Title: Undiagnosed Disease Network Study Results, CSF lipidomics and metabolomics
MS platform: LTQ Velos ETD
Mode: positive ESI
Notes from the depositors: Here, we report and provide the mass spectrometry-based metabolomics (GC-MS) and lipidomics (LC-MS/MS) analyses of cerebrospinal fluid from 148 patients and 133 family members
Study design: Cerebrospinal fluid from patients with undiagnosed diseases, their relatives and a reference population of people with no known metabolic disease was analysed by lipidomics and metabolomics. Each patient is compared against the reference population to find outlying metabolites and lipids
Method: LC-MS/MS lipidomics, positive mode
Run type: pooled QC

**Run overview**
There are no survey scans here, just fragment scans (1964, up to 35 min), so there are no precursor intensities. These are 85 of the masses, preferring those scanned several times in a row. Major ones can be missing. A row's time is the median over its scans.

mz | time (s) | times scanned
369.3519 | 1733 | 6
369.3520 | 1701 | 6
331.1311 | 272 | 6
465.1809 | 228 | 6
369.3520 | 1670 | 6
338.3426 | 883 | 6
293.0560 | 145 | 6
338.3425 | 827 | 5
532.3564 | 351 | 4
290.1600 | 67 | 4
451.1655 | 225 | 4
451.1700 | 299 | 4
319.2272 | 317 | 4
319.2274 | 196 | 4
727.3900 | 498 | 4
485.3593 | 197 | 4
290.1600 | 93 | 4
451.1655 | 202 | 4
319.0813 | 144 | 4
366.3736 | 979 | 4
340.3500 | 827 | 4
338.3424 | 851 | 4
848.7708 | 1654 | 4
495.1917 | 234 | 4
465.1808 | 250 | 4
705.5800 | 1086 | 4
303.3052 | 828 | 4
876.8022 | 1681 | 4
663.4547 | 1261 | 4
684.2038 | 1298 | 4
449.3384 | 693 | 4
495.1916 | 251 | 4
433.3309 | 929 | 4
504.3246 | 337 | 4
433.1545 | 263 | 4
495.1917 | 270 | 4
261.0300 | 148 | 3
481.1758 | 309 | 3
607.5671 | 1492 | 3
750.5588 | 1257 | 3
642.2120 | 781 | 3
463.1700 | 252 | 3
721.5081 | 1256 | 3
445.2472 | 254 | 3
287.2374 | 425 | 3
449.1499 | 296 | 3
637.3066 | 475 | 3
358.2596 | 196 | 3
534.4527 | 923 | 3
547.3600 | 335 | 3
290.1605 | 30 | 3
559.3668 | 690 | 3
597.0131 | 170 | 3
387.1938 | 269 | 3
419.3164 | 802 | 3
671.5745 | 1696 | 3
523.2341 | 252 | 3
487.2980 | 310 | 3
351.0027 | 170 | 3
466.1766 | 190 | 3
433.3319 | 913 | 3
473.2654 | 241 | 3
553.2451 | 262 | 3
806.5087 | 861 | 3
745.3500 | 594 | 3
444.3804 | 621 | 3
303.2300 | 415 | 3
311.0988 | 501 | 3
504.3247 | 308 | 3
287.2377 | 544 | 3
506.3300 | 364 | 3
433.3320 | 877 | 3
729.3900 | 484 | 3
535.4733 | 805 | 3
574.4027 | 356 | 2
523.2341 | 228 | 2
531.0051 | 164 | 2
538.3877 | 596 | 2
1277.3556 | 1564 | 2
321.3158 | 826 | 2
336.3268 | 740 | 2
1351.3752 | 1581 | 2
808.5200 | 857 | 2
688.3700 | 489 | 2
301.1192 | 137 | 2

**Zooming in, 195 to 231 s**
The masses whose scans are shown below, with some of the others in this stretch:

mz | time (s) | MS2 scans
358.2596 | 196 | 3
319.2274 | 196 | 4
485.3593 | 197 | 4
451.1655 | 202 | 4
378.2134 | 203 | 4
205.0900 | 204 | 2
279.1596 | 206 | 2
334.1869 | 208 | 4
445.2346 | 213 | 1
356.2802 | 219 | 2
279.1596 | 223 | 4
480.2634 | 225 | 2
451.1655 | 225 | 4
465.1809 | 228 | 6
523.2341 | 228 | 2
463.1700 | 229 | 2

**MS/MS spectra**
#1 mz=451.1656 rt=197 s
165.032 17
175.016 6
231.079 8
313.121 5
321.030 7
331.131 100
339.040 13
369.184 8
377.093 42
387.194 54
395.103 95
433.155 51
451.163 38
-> Mass differences fit H2O to 433.155, C4H8 to 395.103. Ranked ion formulas (unconfirmed): C19H33O8P2+ 0.58. The first would be C19H32O8P2 as [M+H]+. Assuming C19H33O8P2+: peaks explained: 433.155 C19H31O7P2+, 395.103 C15H25O8P2+, 377.093 C15H23O7P2+, 369.184 C19H30O5P+, 339.040 C11H17O8P2+, 321.030 C11H15O7P2+, 313.121 C15H22O5P+, 231.079 C10H16O4P+, 175.016 C6H8O4P+, 165.032 C5H10O4P+.

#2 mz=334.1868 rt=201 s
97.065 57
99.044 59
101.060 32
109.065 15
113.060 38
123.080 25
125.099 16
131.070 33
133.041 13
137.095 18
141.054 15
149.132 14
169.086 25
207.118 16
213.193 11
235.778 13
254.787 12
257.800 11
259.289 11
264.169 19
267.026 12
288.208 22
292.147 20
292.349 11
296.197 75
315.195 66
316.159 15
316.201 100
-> Composition C15H28NO7+; not identified further. This scan alone may not settle the call.

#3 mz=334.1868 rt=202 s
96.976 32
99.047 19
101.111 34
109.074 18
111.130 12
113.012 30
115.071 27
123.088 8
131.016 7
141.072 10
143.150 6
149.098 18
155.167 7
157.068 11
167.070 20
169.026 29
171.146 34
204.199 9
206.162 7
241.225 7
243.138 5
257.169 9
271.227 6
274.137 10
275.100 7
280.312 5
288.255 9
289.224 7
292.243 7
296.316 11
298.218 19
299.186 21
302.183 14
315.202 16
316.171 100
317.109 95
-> Composition C15H28NO7+; not identified further. This scan alone may not settle the call. Some main peaks are unassigned, so the spectrum may be mixed.

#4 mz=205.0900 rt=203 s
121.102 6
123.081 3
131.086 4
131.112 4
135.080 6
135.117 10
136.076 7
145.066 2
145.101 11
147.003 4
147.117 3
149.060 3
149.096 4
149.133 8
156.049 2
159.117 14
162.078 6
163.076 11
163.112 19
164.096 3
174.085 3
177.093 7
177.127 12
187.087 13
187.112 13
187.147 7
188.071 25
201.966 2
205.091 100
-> No annotation.

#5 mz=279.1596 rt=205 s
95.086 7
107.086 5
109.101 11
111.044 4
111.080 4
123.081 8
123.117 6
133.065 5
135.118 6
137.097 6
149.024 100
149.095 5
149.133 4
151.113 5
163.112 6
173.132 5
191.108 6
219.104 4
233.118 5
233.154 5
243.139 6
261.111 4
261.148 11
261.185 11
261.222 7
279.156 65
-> C16H23O4+; most likely C16H22O4 as [M+H]+. No structure assigned. (p = 1.00).
Assigned peaks: 95.086: C7H11+; 107.086: C8H11+; 109.101: C8H13+; 111.044: C6H7O2+; 111.080: C7H11O+; 123.081: C8H11O+; 123.117: C9H15+; 133.065: C9H9O+; 135.118: C10H15+; 137.097: C9H13O+; 149.024: C8H5O3+; 149.133: C11H17+; 151.113: C10H15O+; 163.112: C11H15O+; 173.132: C13H17+; 191.108: C12H15O2+ (loss of C4H8O2); 233.118: C14H17O3+ (loss of C2H6O); 233.154: C15H21O2+ (loss of CH2O2); 243.139: C16H19O2+ (loss of 2 H2O)
Possible structures for C16H22O4 [M+H]+ (probability): Dibutyl phthalate, CCCCOC(=O)c1ccccc1C(=O)OCCCC (0.15); Octyl hydrogen phthalate, CCCCCCCCOC(=O)c1ccccc1C(=O)O (0.03); not listed (0.82)

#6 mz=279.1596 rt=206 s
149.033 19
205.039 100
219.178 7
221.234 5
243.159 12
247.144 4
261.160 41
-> Composition C16H23O4+; not identified further. This scan alone may not settle the call. Some main peaks are unassigned, so the spectrum may be mixed.

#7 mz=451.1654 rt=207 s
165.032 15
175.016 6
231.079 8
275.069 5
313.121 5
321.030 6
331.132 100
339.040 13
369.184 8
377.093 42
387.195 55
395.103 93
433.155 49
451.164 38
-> Mass differences fit H2O to 433.155, C4H8 to 395.103. Ranked ion formulas (unconfirmed): C19H33O8P2+ 0.74. The first would be C19H32O8P2 as [M+H]+. Assuming C19H33O8P2+: assigned product ions: 433.155 C19H31O7P2+, 395.103 C15H25O8P2+, 377.093 C15H23O7P2+, 369.184 C19H30O5P+, 339.040 C11H17O8P2+, 321.030 C11H15O7P2+, 313.121 C15H22O5P+, 231.079 C10H16O4P+, 175.016 C6H8O4P+, 165.032 C5H10O4P+.

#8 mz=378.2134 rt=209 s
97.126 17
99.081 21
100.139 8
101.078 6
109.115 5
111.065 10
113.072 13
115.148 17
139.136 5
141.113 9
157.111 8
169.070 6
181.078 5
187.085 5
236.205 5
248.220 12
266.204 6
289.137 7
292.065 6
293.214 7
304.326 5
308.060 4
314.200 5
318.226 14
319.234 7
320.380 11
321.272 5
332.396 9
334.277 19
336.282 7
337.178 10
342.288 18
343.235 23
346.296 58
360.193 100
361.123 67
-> Low-mass fragments fit 115.148 C8H19+, 99.081 C6H11O+.

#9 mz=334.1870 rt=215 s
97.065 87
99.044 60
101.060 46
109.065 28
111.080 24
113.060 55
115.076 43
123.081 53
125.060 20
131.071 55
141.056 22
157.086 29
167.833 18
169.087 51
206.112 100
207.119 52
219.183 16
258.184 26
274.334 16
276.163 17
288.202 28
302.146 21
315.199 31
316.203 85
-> C15H28NO7+; most likely C15H24O7 as [M+NH4]+. No structure assigned. This scan alone may not settle the call. (p = 0.71).
Assigned peaks: 97.065: C6H9O+; 99.044: C5H7O2+; 101.060: C5H9O2+; 109.065: C7H9O+; 111.080: C7H11O+; 113.060: C6H9O2+; 115.076: C6H11O2+; 123.081: C8H11O+; 125.060: C7H9O2+; 131.071: C6H11O3+; 157.086: C8H13O3+; 169.087: C9H13O3+

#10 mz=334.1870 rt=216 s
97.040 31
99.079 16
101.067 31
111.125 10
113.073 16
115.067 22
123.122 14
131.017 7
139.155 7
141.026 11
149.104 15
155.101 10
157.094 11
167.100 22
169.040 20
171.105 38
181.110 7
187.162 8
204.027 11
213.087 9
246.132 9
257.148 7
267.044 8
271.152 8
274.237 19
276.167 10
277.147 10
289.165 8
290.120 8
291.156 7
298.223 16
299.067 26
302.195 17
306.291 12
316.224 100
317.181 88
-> Best ion formula, uncertain: C15H28NO7+. This scan alone may not settle the call.

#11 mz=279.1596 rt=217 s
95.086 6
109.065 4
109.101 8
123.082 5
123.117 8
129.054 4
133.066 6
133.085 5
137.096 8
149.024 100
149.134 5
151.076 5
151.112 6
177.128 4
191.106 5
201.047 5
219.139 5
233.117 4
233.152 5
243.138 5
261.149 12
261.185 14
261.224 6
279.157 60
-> C16H23O4+; most likely C16H22O4 as [M+H]+. No structure assigned. (p = 1.00). Likely class: Benzene and substituted derivatives.
Assigned peaks: 95.086: C7H11+; 109.065: C7H9O+; 109.101: C8H13+; 123.082: C8H11O+; 123.117: C9H15+; 129.054: C6H9O3+; 133.066: C9H9O+; 137.096: C9H13O+; 149.024: C8H5O3+; 149.134: C11H17+; 151.076: C9H11O2+; 151.112: C10H15O+; 177.128: C12H17O+; 219.139: C14H19O2+ (loss of C2H4O2); 233.117: C14H17O3+ (loss of C2H6O); 243.138: C16H19O2+ (loss of 2 H2O); 261.149: C16H21O3+ (loss of H2O); 279.157: precursor
Possible structures for C16H22O4 [M+H]+ (probability): Dibutyl phthalate, CCCCOC(=O)c1ccccc1C(=O)OCCCC (0.15); not listed (0.85)

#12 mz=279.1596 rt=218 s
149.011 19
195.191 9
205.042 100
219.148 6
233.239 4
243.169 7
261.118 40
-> Composition C16H23O4+; not identified further. This scan alone may not settle the call. Some main peaks are unassigned, so the spectrum may be mixed.

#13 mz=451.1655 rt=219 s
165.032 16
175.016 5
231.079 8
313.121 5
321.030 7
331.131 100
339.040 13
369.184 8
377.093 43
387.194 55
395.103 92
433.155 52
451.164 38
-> Mass differences fit H2O to 433.155, C4H8 to 395.103. Ranked ion formulas (unconfirmed): C19H33O8P2+ 0.70; C24H29NaO5P+ 0.09. The first would be C19H32O8P2 as [M+H]+. Assuming C19H33O8P2+: assigned ions: 433.155 C19H31O7P2+, 395.103 C15H25O8P2+, 377.093 C15H23O7P2+, 369.184 C19H30O5P+, 339.040 C11H17O8P2+, 321.030 C11H15O7P2+, 313.121 C15H22O5P+, 231.079 C10H16O4P+, 175.016 C6H8O4P+, 165.032 C5H10O4P+.

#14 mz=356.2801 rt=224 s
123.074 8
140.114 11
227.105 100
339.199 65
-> Best ion formula, uncertain: C20H38NO4+. Some main peaks are unassigned, so the spectrum may be mixed.

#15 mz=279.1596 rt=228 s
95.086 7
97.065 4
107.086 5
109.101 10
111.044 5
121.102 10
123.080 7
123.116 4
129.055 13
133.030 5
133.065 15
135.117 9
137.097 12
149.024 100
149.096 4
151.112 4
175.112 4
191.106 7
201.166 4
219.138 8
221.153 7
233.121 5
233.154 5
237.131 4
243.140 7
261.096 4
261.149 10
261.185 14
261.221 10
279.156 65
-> C16H23O4+; most likely C16H22O4 as [M+H]+. No structure assigned. (p = 1.00).
Assigned peaks: 95.086: C7H11+; 97.065: C6H9O+; 107.086: C8H11+; 109.101: C8H13+; 111.044: C6H7O2+; 121.102: C9H13+; 123.080: C8H11O+; 123.116: C9H15+; 129.055: C6H9O3+; 133.030: C8H5O2+; 133.065: C9H9O+; 135.117: C10H15+; 137.097: C9H13O+; 149.024: C8H5O3+; 149.096: C10H13O+; 151.112: C10H15O+; 175.112: C12H15O+; 191.106: C12H15O2+ (loss of C4H8O2); 219.138: C14H19O2+ (loss of C2H4O2); 233.154: C15H21O2+ (loss of CH2O2); 261.149: C16H21O3+ (loss of H2O)
Possible structures for C16H22O4 [M+H]+ (probability): Dibutyl phthalate, CCCCOC(=O)c1ccccc1C(=O)OCCCC (0.27); Octyl hydrogen phthalate, CCCCCCCCOC(=O)c1ccccc1C(=O)O (0.04); 6-(5-methyl-2-propan-2-ylphenoxy)-6-oxohexanoic acid, Cc1ccc(C(C)C)c(OC(=O)CCCCC(=O)O)c1 (0.04); not listed (0.65)

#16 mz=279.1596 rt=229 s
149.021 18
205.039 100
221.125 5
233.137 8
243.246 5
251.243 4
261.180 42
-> Composition C16H23O4+; not identified further. This scan alone may not settle the call. Some main peaks are unassigned, so the spectrum may be mixed.

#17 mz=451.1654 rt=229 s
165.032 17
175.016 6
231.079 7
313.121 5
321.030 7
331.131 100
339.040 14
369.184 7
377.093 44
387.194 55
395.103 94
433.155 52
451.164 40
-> Mass differences fit H2O to 433.155, C4H8 to 395.103. Ranked ion formulas (unconfirmed): C19H33O8P2+ 0.78; C24H29NaO5P+ 0.09. The first would be C19H32O8P2 as [M+H]+. Assuming C19H33O8P2+: peaks explained: 433.155 C19H31O7P2+, 395.103 C15H25O8P2+, 377.093 C15H23O7P2+, 369.184 C19H30O5P+, 339.040 C11H17O8P2+, 321.030 C11H15O7P2+, 313.121 C15H22O5P+, 231.079 C10H16O4P+, 175.016 C6H8O4P+, 165.032 C5H10O4P+.

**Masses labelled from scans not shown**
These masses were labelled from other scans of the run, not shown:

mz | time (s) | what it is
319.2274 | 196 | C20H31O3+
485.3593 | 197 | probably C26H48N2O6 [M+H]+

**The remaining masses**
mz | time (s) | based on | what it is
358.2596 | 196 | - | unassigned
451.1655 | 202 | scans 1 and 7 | unassigned
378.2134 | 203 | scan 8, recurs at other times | unassigned (perhaps background, or a peak's tail)
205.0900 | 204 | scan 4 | unassigned
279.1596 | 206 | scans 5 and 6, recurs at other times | probably C16H22O4 [M+H]+ (perhaps background, or a peak's tail)
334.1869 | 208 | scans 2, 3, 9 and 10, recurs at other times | probably C15H24O7 [M+NH4]+ (perhaps background, or a peak's tail)
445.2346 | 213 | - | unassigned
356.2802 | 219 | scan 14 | tentatively C20H38NO4+ (the spectrum may be mixed)
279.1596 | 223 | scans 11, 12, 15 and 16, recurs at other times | probably C16H22O4 [M+H]+ (perhaps background, or a peak's tail)
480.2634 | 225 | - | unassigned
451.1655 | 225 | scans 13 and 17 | unassigned
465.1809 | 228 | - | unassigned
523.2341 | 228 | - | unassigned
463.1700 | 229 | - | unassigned